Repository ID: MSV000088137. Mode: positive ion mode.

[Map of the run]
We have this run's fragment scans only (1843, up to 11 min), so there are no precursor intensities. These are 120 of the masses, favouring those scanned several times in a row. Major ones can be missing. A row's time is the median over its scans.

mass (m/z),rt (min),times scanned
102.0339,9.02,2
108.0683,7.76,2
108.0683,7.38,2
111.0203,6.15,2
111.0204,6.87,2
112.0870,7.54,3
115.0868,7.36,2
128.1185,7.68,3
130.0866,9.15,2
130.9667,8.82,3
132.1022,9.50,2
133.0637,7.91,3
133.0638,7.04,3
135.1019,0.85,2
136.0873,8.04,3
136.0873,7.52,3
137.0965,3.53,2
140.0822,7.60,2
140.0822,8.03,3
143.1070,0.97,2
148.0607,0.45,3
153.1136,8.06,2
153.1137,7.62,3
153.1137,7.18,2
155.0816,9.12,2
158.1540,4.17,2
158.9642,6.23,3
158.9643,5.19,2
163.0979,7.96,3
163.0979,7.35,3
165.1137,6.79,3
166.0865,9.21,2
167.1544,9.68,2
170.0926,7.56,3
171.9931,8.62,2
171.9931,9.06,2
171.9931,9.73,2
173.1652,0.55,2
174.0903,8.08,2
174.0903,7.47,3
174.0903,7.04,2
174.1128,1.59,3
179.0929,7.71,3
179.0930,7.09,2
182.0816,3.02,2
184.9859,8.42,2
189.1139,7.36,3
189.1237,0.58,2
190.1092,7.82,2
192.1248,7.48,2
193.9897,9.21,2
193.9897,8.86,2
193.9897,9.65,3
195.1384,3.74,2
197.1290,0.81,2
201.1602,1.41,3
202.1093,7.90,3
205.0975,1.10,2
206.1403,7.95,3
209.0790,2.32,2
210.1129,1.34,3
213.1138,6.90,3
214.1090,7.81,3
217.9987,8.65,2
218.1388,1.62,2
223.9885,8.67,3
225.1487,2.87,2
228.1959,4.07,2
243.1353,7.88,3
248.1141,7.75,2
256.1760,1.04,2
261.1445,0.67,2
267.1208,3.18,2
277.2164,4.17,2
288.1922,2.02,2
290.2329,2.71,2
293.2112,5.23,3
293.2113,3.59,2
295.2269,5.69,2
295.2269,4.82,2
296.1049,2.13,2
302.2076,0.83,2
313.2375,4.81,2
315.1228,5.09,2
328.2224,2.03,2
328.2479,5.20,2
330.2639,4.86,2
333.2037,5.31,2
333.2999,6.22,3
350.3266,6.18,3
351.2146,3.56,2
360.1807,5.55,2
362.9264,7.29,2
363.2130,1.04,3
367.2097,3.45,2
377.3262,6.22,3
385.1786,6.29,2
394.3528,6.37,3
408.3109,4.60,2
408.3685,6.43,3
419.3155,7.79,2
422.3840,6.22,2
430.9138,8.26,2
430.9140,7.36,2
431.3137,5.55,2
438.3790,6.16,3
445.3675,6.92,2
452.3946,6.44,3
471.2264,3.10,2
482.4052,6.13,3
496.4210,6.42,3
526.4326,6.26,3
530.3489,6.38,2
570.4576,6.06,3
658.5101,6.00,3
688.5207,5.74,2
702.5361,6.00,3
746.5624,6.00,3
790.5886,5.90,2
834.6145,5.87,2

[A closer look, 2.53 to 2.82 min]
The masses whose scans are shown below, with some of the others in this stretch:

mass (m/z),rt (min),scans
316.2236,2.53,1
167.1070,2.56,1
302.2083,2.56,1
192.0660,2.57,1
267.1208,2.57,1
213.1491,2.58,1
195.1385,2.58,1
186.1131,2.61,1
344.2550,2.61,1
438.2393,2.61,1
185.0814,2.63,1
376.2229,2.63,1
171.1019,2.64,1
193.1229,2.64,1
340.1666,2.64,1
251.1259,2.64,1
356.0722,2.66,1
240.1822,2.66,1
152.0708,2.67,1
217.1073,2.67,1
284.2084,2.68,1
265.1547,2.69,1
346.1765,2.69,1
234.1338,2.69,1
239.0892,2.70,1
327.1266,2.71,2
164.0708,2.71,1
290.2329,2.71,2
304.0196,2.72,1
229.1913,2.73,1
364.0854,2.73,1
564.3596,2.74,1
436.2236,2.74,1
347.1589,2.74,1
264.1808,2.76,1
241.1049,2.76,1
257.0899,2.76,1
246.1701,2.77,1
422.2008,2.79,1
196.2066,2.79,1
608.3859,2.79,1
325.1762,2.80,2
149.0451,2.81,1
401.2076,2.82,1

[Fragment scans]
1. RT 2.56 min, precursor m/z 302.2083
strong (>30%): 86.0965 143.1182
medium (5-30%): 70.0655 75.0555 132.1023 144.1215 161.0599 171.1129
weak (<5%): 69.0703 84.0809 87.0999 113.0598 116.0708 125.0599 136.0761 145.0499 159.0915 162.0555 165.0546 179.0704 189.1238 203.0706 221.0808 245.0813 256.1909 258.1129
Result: Ion C14H28N3O4+, likely [M+H]+ of C14H27N3O4; structure open. (p = 0.97).
Peak formulas, by exact mass: m/z 189.1238 C8H17N2O3+; m/z 171.1129 C8H15N2O2+; m/z 161.0599 C10H9O2+; m/z 159.0915 C10H11N2+; m/z 143.1182 C7H15N2O+; m/z 132.1023 C6H14NO2+; m/z 116.0708 C5H10NO2+; m/z 86.0965 C5H12N+; m/z 75.0555 C2H7N2O+; m/z 70.0655 C4H8N+
Ranked candidates for C14H27N3O4 [M+H]+: 0.17 Gly-Ile-Ile, CCC(C)C(NC(=O)C(NC(=O)CN)C(C)CC)C(=O)O; 0.05 Gly-Leu-Ile, CCC(C)C(NC(=O)C(CC(C)C)NC(=O)CN)C(=O)O; 0.04 Gly-Ile-Leu, CCC(C)C(NC(=O)CN)C(=O)NC(CC(C)C)C(=O)O; 0.74 not listed

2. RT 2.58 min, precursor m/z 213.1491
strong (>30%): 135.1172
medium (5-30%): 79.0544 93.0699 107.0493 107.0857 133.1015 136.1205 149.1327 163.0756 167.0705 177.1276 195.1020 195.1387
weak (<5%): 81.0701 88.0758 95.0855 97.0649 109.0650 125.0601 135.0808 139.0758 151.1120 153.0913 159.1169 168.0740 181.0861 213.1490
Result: The ion is C12H21O3+. (p = 1.00).
Peak formulas, by exact mass: m/z 213.1490 precursor; m/z 195.1387 C12H19O2+ loss of H2O; m/z 177.1276 C12H17O+ loss of 2 H2O; m/z 149.1327 C11H17+ loss of CH2O2 + H2O; m/z 135.1172 C10H15+ loss of C2H6O3; m/z 135.0808 C9H11O+; m/z 133.1015 C10H13+; m/z 125.0601 C7H9O2+ loss of C5H12O; m/z 107.0857 C8H11+; m/z 107.0493 C7H7O+; m/z 93.0699 C7H9+; m/z 79.0544 C6H7+

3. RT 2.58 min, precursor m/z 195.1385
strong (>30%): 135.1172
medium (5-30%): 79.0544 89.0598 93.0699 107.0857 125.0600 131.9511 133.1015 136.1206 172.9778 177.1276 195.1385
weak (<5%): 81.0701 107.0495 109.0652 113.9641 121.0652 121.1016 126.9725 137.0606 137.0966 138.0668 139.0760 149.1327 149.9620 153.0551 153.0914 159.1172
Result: The ion is C12H19O2+. (p = 1.00).
Peak formulas, by exact mass: m/z 195.1385 precursor; m/z 177.1276 C12H17O+ loss of H2O; m/z 149.1327 C11H17+ loss of CH2O2; m/z 137.0966 C9H13O+ loss of C3H6O; m/z 135.1172 C10H15+ loss of C2H4O2; m/z 133.1015 C10H13+ loss of C2H6O2; m/z 125.0600 C7H9O2+ loss of C5H10; m/z 121.0652 C8H9O+ loss of C4H10O; m/z 107.0857 C8H11+ loss of C4H8O2; m/z 93.0699 C7H9+; m/z 81.0701 C6H9+; m/z 79.0544 C6H7+

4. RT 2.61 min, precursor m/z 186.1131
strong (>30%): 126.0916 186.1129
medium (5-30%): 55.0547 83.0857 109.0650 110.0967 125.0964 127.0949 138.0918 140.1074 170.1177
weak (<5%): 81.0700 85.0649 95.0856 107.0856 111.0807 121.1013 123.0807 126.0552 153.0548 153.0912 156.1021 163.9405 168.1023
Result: The ion is C9H16NO3+. (p = 0.99).
Peak formulas, by exact mass: m/z 186.1129 precursor; m/z 156.1021 C8H14NO2+ loss of CH2O; m/z 140.1074 C8H14NO+ loss of CH2O2; m/z 138.0918 C8H12NO+ loss of CH4O2; m/z 126.0916 C7H12NO+ loss of C2H4O2; m/z 125.0964 C8H13O+ loss of CH3NO2; m/z 110.0967 C7H12N+ loss of C2H4O3; m/z 109.0650 C7H9O+ loss of C2H7NO2; m/z 85.0649 C5H9O+; m/z 83.0857 C6H11+; m/z 55.0547 C4H7+

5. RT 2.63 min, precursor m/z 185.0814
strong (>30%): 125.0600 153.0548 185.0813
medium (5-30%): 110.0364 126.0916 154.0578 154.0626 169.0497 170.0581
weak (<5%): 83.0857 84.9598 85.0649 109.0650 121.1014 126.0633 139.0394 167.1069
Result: Ion C9H13O4+, likely [M+H]+ of C9H12O4; structure open. (p = 0.99).
Peak formulas, by exact mass: m/z 185.0813 precursor; m/z 169.0497 C8H9O4+ loss of CH4; m/z 154.0626 C8H10O3+•; m/z 153.0548 C8H9O3+ loss of CH4O; m/z 125.0600 C7H9O2+ loss of C2H4O2; m/z 109.0650 C7H9O+ loss of C2H4O3; m/z 85.0649 C5H9O+
Ranked candidates for C9H12O4 [M+H]+: 0.20 2,4,5-trimethoxyphenol, COc1cc(OC)c(OC)cc1O; 0.08 3,4,5-Trimethoxyphenol, COc1cc(O)cc(OC)c1OC; 0.72 not listed

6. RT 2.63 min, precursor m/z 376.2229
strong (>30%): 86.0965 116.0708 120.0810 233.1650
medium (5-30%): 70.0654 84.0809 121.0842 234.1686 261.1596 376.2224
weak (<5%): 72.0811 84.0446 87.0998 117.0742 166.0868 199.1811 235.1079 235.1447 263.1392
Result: Tentatively Leu-Phe-Pro, CC(C)CC(N)C(=O)NC(Cc1ccccc1)C(=O)N1CCCC1C(=O)O or a related isomer (C20H29N3O4, [M+H]+). (p = 0.52).
Peak formulas, by exact mass: m/z 376.2224 precursor; m/z 261.1596 C15H21N2O2+; m/z 233.1650 C14H21N2O+; m/z 120.0810 C8H10N+; m/z 116.0708 C5H10NO2+; m/z 86.0965 C5H12N+; m/z 84.0809 C5H10N+; m/z 70.0654 C4H8N+
Ranked candidates for C20H29N3O4 [M+H]+: 0.25 Leu-Phe-Pro, CC(C)CC(N)C(=O)NC(Cc1ccccc1)C(=O)N1CCCC1C(=O)O; 0.09 Ile-Phe-Pro, CCC(C)C(N)C(=O)NC(Cc1ccccc1)C(=O)N1CCCC1C(=O)O; 0.04 Phe-Leu-Pro, CC(C)CC(NC(=O)C(N)Cc1ccccc1)C(=O)N1CCCC1C(=O)O; 0.04 Phe-Ile-Pro, CCC(C)C(NC(=O)C(N)Cc1ccccc1)C(=O)N1CCCC1C(=O)O; 0.58 not listed

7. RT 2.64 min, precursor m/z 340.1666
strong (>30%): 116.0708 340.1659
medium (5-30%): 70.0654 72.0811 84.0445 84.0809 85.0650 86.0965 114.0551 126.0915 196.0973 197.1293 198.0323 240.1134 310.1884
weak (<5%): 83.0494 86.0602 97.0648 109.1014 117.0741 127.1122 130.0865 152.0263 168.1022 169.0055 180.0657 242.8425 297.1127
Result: Small ions: 168.1022 C9H14NO2+, 130.0865 C6H12NO2+, 127.1122 C8H15O+, 126.0915 C7H12NO+, 116.0708 C5H10NO2+, 114.0551 C5H8NO2+, 109.1014 C8H13+, 97.0648 C6H9O+, 86.0965 C5H12N+, 86.0602 C4H8NO+, 85.0650 C5H9O+, 84.0809 C5H10N+, 84.0445 C4H6NO+, 83.0494 C5H7O+, 72.0811 C4H10N+, 70.0654 C4H8N+. Formula candidates: C19H22N3O3+, score 0.09. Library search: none.

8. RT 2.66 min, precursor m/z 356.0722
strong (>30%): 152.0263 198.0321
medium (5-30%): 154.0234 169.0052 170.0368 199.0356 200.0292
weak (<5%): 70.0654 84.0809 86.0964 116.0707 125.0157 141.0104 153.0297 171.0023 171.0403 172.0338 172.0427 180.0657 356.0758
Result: Ion C16H19ClNO4S+, likely [M+H]+ of C16H18ClNO4S; structure open. (p = 0.72). Class: Carboxylic acids and derivatives.
Peak formulas, by exact mass: m/z 356.0758 precursor; m/z 200.0292 C9H11ClNS+; m/z 198.0321 C9H9ClNO2+; m/z 170.0368 C8H9ClNO+; m/z 169.0052 C8H6ClO2+; m/z 152.0263 C8H7ClN+; m/z 86.0964 C5H12N+

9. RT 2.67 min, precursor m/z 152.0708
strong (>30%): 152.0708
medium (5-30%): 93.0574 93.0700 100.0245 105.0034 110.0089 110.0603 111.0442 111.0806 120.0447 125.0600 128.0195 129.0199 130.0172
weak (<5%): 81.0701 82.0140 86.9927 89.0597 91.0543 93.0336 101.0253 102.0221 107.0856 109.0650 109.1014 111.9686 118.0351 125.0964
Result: The ion is C8H10NO2+.

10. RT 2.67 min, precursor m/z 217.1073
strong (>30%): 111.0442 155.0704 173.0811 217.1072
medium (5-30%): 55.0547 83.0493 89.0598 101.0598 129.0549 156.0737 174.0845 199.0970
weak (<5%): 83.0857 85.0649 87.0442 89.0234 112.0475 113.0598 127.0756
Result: The ion is C10H17O5+. (p = 0.99).
Peak formulas, by exact mass: m/z 217.1072 precursor; m/z 199.0970 C10H15O4+ loss of H2O; m/z 173.0811 C8H13O4+ loss of C2H4O; m/z 155.0704 C8H11O3+ loss of C2H6O2; m/z 129.0549 C6H9O3+ loss of C4H8O2; m/z 127.0756 C7H11O2+ loss of C3H6O3; m/z 111.0442 C6H7O2+; m/z 101.0598 C5H9O2+; m/z 89.0598 C4H9O2+; m/z 83.0493 C5H7O+; m/z 55.0547 C4H7+

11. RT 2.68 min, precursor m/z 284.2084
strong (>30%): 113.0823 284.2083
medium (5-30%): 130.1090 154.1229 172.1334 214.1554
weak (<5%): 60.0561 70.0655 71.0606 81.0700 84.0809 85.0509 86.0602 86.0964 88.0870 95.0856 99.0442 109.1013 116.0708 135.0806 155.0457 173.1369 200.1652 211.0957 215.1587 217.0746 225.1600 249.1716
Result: Small ions: 113.0823 C4H9N4+, 88.0870 C3H10N3+, 70.0655 C4H8N+. Formula candidates: C13H26N5O2+, score 0.40. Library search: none.

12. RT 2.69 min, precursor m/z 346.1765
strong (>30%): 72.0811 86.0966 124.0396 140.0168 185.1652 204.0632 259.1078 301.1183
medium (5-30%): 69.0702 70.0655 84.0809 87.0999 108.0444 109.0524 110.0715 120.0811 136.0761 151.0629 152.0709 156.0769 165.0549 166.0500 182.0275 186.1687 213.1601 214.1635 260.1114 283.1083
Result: Tentative composition C18H24N3O4+. This ion alone may not settle the call. (p = 0.54).
Peak formulas, by exact mass: m/z 301.1183 C16H17N2O4+ loss of C2H7N; m/z 283.1083 C16H15N2O3+; m/z 259.1078 C14H15N2O3+ loss of C4H9NO; m/z 166.0500 C8H8NO3+; m/z 165.0549 C9H9O3+; m/z 156.0769 C6H10N3O2+; m/z 152.0709 C8H10NO2+; m/z 136.0761 C8H10NO+; m/z 124.0396 C6H6NO2+; m/z 120.0811 C8H10N+; m/z 110.0715 C5H8N3+; m/z 109.0524 C6H7NO+•; m/z 108.0444 C6H6NO+; m/z 86.0966 C5H12N+; m/z 84.0809 C5H10N+; m/z 72.0811 C4H10N+; m/z 70.0655 C4H8N+; m/z 69.0702 C5H9+

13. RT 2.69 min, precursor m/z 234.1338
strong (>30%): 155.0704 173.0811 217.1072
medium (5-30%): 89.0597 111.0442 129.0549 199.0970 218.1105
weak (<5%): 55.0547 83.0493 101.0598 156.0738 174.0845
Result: The ion is C10H20NO5+. (p = 1.00).
Peak formulas, by exact mass: m/z 217.1072 C10H17O5+ loss of NH3; m/z 199.0970 C10H15O4+ loss of H2O + NH3; m/z 173.0811 C8H13O4+ loss of C2H7NO; m/z 155.0704 C8H11O3+; m/z 129.0549 C6H9O3+; m/z 111.0442 C6H7O2+; m/z 101.0598 C5H9O2+; m/z 89.0597 C4H9O2+; m/z 83.0493 C5H7O+

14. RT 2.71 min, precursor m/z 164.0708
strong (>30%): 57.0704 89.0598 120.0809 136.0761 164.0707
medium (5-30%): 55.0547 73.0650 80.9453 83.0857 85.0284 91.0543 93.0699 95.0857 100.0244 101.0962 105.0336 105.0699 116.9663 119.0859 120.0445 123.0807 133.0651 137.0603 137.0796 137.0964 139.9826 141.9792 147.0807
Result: The ion is C9H10NO2+. (p = 1.00).
Peak formulas, by exact mass: m/z 164.0707 precursor; m/z 137.0603 C8H9O2+ loss of HCN; m/z 136.0761 C8H10NO+ loss of CO; m/z 120.0809 C8H10N+ loss of CO2; m/z 120.0445 C7H6NO+ loss of C2H4O; m/z 105.0699 C8H9+ loss of CHNO2; m/z 105.0336 C7H5O+ loss of C2H5NO; m/z 93.0699 C7H9+ loss of C2HNO2; m/z 91.0543 C7H7+ loss of C2H3NO2; m/z 85.0284 C4H5O2+ loss of C5H5N; m/z 55.0547 C4H7+
Ranked candidates for C9H11NO3 [M+H-H2O]+: 0.15 Tyrosine, NC(Cc1ccc(O)cc1)C(=O)O; 0.85 not listed

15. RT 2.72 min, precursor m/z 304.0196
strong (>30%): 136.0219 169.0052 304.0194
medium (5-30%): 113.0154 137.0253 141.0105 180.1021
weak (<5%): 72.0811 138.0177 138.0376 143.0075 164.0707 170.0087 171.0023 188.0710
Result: Tentative composition C15H11ClNO2S+. (p = 0.83).
Peak formulas, by exact mass: m/z 304.0194 precursor; m/z 169.0052 C8H6ClO2+; m/z 141.0105 C7H6ClO+; m/z 136.0219 C7H6NS+; m/z 113.0154 C6H6Cl+
Ranked candidates for C15H11ClNO2S [M]+: 0.14 O=C(O)C(c1ccccc1Cl)[n+]1ccc2sccc2c1; 0.86 not listed

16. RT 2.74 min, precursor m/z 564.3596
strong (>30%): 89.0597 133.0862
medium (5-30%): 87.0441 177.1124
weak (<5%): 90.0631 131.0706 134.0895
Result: Putatively dodecaethylene glycol (C24H50O13, [M+NH4]+): OCCOCCOCCOCCOCCOCCOCCOCCOCCOCCOCCOCCO.
Peak formulas, by exact mass: m/z 177.1124 C8H17O4+ (*CCOCCOCCOCCO); m/z 133.0862 C6H13O3+ (*CCOCCOCCO); m/z 131.0706 C6H11O3+; m/z 89.0597 C4H9O2+ (*CCOCCO); m/z 87.0441 C4H7O2+

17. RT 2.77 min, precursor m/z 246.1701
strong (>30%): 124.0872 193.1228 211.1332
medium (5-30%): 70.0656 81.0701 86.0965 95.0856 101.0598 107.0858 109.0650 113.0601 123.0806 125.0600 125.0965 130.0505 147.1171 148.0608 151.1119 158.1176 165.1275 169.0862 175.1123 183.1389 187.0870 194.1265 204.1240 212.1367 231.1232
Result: Ion C12H24NO4+, likely [M+NH4]+ of C12H20O4; structure open. (p = 0.97).
Peak formulas, by exact mass: m/z 211.1332 C12H19O3+ loss of H2O + NH3; m/z 204.1240 C9H18NO4+ loss of C3H6; m/z 193.1228 C12H17O2+ loss of 2 H2O + NH3; m/z 183.1389 C11H19O2+ loss of CH5NO2; m/z 175.1123 C12H15O+; m/z 169.0862 C9H13O3+; m/z 165.1275 C11H17O+; m/z 158.1176 C8H16NO2+ loss of C4H8O2; m/z 151.1119 C10H15O+; m/z 147.1171 C11H15+; m/z 125.0965 C8H13O+; m/z 125.0600 C7H9O2+; m/z 123.0806 C8H11O+; m/z 113.0601 C6H9O2+; m/z 109.0650 C7H9O+; m/z 107.0858 C8H11+; m/z 101.0598 C5H9O2+; m/z 95.0856 C7H11+; m/z 81.0701 C6H9+

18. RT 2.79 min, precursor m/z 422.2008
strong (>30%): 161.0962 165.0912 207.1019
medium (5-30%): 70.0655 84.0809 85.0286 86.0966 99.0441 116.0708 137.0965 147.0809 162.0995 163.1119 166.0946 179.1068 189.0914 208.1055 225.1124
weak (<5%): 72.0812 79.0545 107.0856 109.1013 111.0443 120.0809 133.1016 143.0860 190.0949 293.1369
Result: Ion C18H32NO10+, likely [M+NH4]+ of C18H28O10; structure open. (p = 0.97).
Peak formulas, by exact mass: m/z 225.1124 C12H17O4+; m/z 207.1019 C12H15O3+; m/z 189.0914 C12H13O2+; m/z 179.1068 C11H15O2+; m/z 165.0912 C10H13O2+; m/z 163.1119 C11H15O+; m/z 161.0962 C11H13O+; m/z 147.0809 C10H11O+; m/z 143.0860 C11H11+; m/z 137.0965 C9H13O+; m/z 133.1016 C10H13+; m/z 111.0443 C6H7O2+; m/z 109.1013 C8H13+; m/z 99.0441 C5H7O2+; m/z 85.0286 C4H5O2+
Ranked candidates for C18H28O10 [M+NH4]+: 0.06 CC(=CC=CCC(C)C(O)CC(=O)O)C(=O)OC1OC(CO)C(O)C(O)C1O; 0.04 CC(=CC=CCC(C)C(CC(=O)O)OC1OC(CO)C(O)C(O)C1O)C(=O)O; 0.90 not listed

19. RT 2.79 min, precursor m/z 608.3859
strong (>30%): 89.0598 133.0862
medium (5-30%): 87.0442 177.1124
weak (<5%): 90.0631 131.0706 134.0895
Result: Formula C26H54O14, ion [M+NH4]+. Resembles HO-PEG13-OH (OCCOCCOCCOCCOCCOCCOCCOCCOCCOCCOCCOCCOCCO) but not peak for peak; possibly an isomer.
Peak formulas, by exact mass: m/z 177.1124 C8H17O4+; m/z 133.0862 C6H13O3+; m/z 89.0598 C4H9O2+; m/z 87.0442 C4H7O2+

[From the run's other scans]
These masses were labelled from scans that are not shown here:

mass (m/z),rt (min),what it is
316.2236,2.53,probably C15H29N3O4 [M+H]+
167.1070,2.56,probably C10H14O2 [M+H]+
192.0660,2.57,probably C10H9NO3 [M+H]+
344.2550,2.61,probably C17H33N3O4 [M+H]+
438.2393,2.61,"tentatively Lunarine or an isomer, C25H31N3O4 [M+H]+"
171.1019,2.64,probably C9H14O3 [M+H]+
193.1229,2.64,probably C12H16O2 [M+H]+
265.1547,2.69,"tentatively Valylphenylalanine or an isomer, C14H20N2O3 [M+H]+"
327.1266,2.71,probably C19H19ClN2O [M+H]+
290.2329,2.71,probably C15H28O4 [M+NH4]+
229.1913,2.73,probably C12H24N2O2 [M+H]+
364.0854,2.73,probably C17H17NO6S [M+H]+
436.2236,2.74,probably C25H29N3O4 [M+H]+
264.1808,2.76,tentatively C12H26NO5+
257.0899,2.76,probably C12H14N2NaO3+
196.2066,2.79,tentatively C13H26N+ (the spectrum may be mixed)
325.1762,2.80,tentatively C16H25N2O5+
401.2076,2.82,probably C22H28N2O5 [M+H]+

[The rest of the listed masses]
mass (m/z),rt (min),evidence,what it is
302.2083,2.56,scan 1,probably C14H27N3O4 [M+H]+
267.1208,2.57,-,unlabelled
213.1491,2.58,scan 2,C12H21O3+
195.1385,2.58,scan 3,C12H19O2+
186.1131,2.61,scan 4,C9H16NO3+
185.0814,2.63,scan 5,probably C9H12O4 [M+H]+
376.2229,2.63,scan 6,"tentatively Leu-Phe-Pro or an isomer, C20H29N3O4 [M+H]+"
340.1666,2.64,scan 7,unlabelled
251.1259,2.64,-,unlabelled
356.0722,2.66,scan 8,probably C16H18ClNO4S [M+H]+
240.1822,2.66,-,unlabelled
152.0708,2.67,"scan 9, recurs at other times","probably C8H10NO2+ (perhaps background, or a peak's tail)"
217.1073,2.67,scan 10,C10H17O5+
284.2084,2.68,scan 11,unlabelled
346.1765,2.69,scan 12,tentatively C18H24N3O4+
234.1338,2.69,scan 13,C10H20NO5+
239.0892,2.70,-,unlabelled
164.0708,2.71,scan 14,C9H10NO2+
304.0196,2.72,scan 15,tentatively C15H11ClNO2S+
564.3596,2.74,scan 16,"putatively dodecaethylene glycol, C24H50O13 [M+NH4]+, usually a lab contaminant"
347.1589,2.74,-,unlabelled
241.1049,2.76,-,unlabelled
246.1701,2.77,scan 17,probably C12H20O4 [M+NH4]+
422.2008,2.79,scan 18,probably C18H28O10 [M+NH4]+
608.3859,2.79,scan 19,"tentatively HO-PEG13-OH or an isomer, C26H54O14 [M+NH4]+, usually a lab contaminant"
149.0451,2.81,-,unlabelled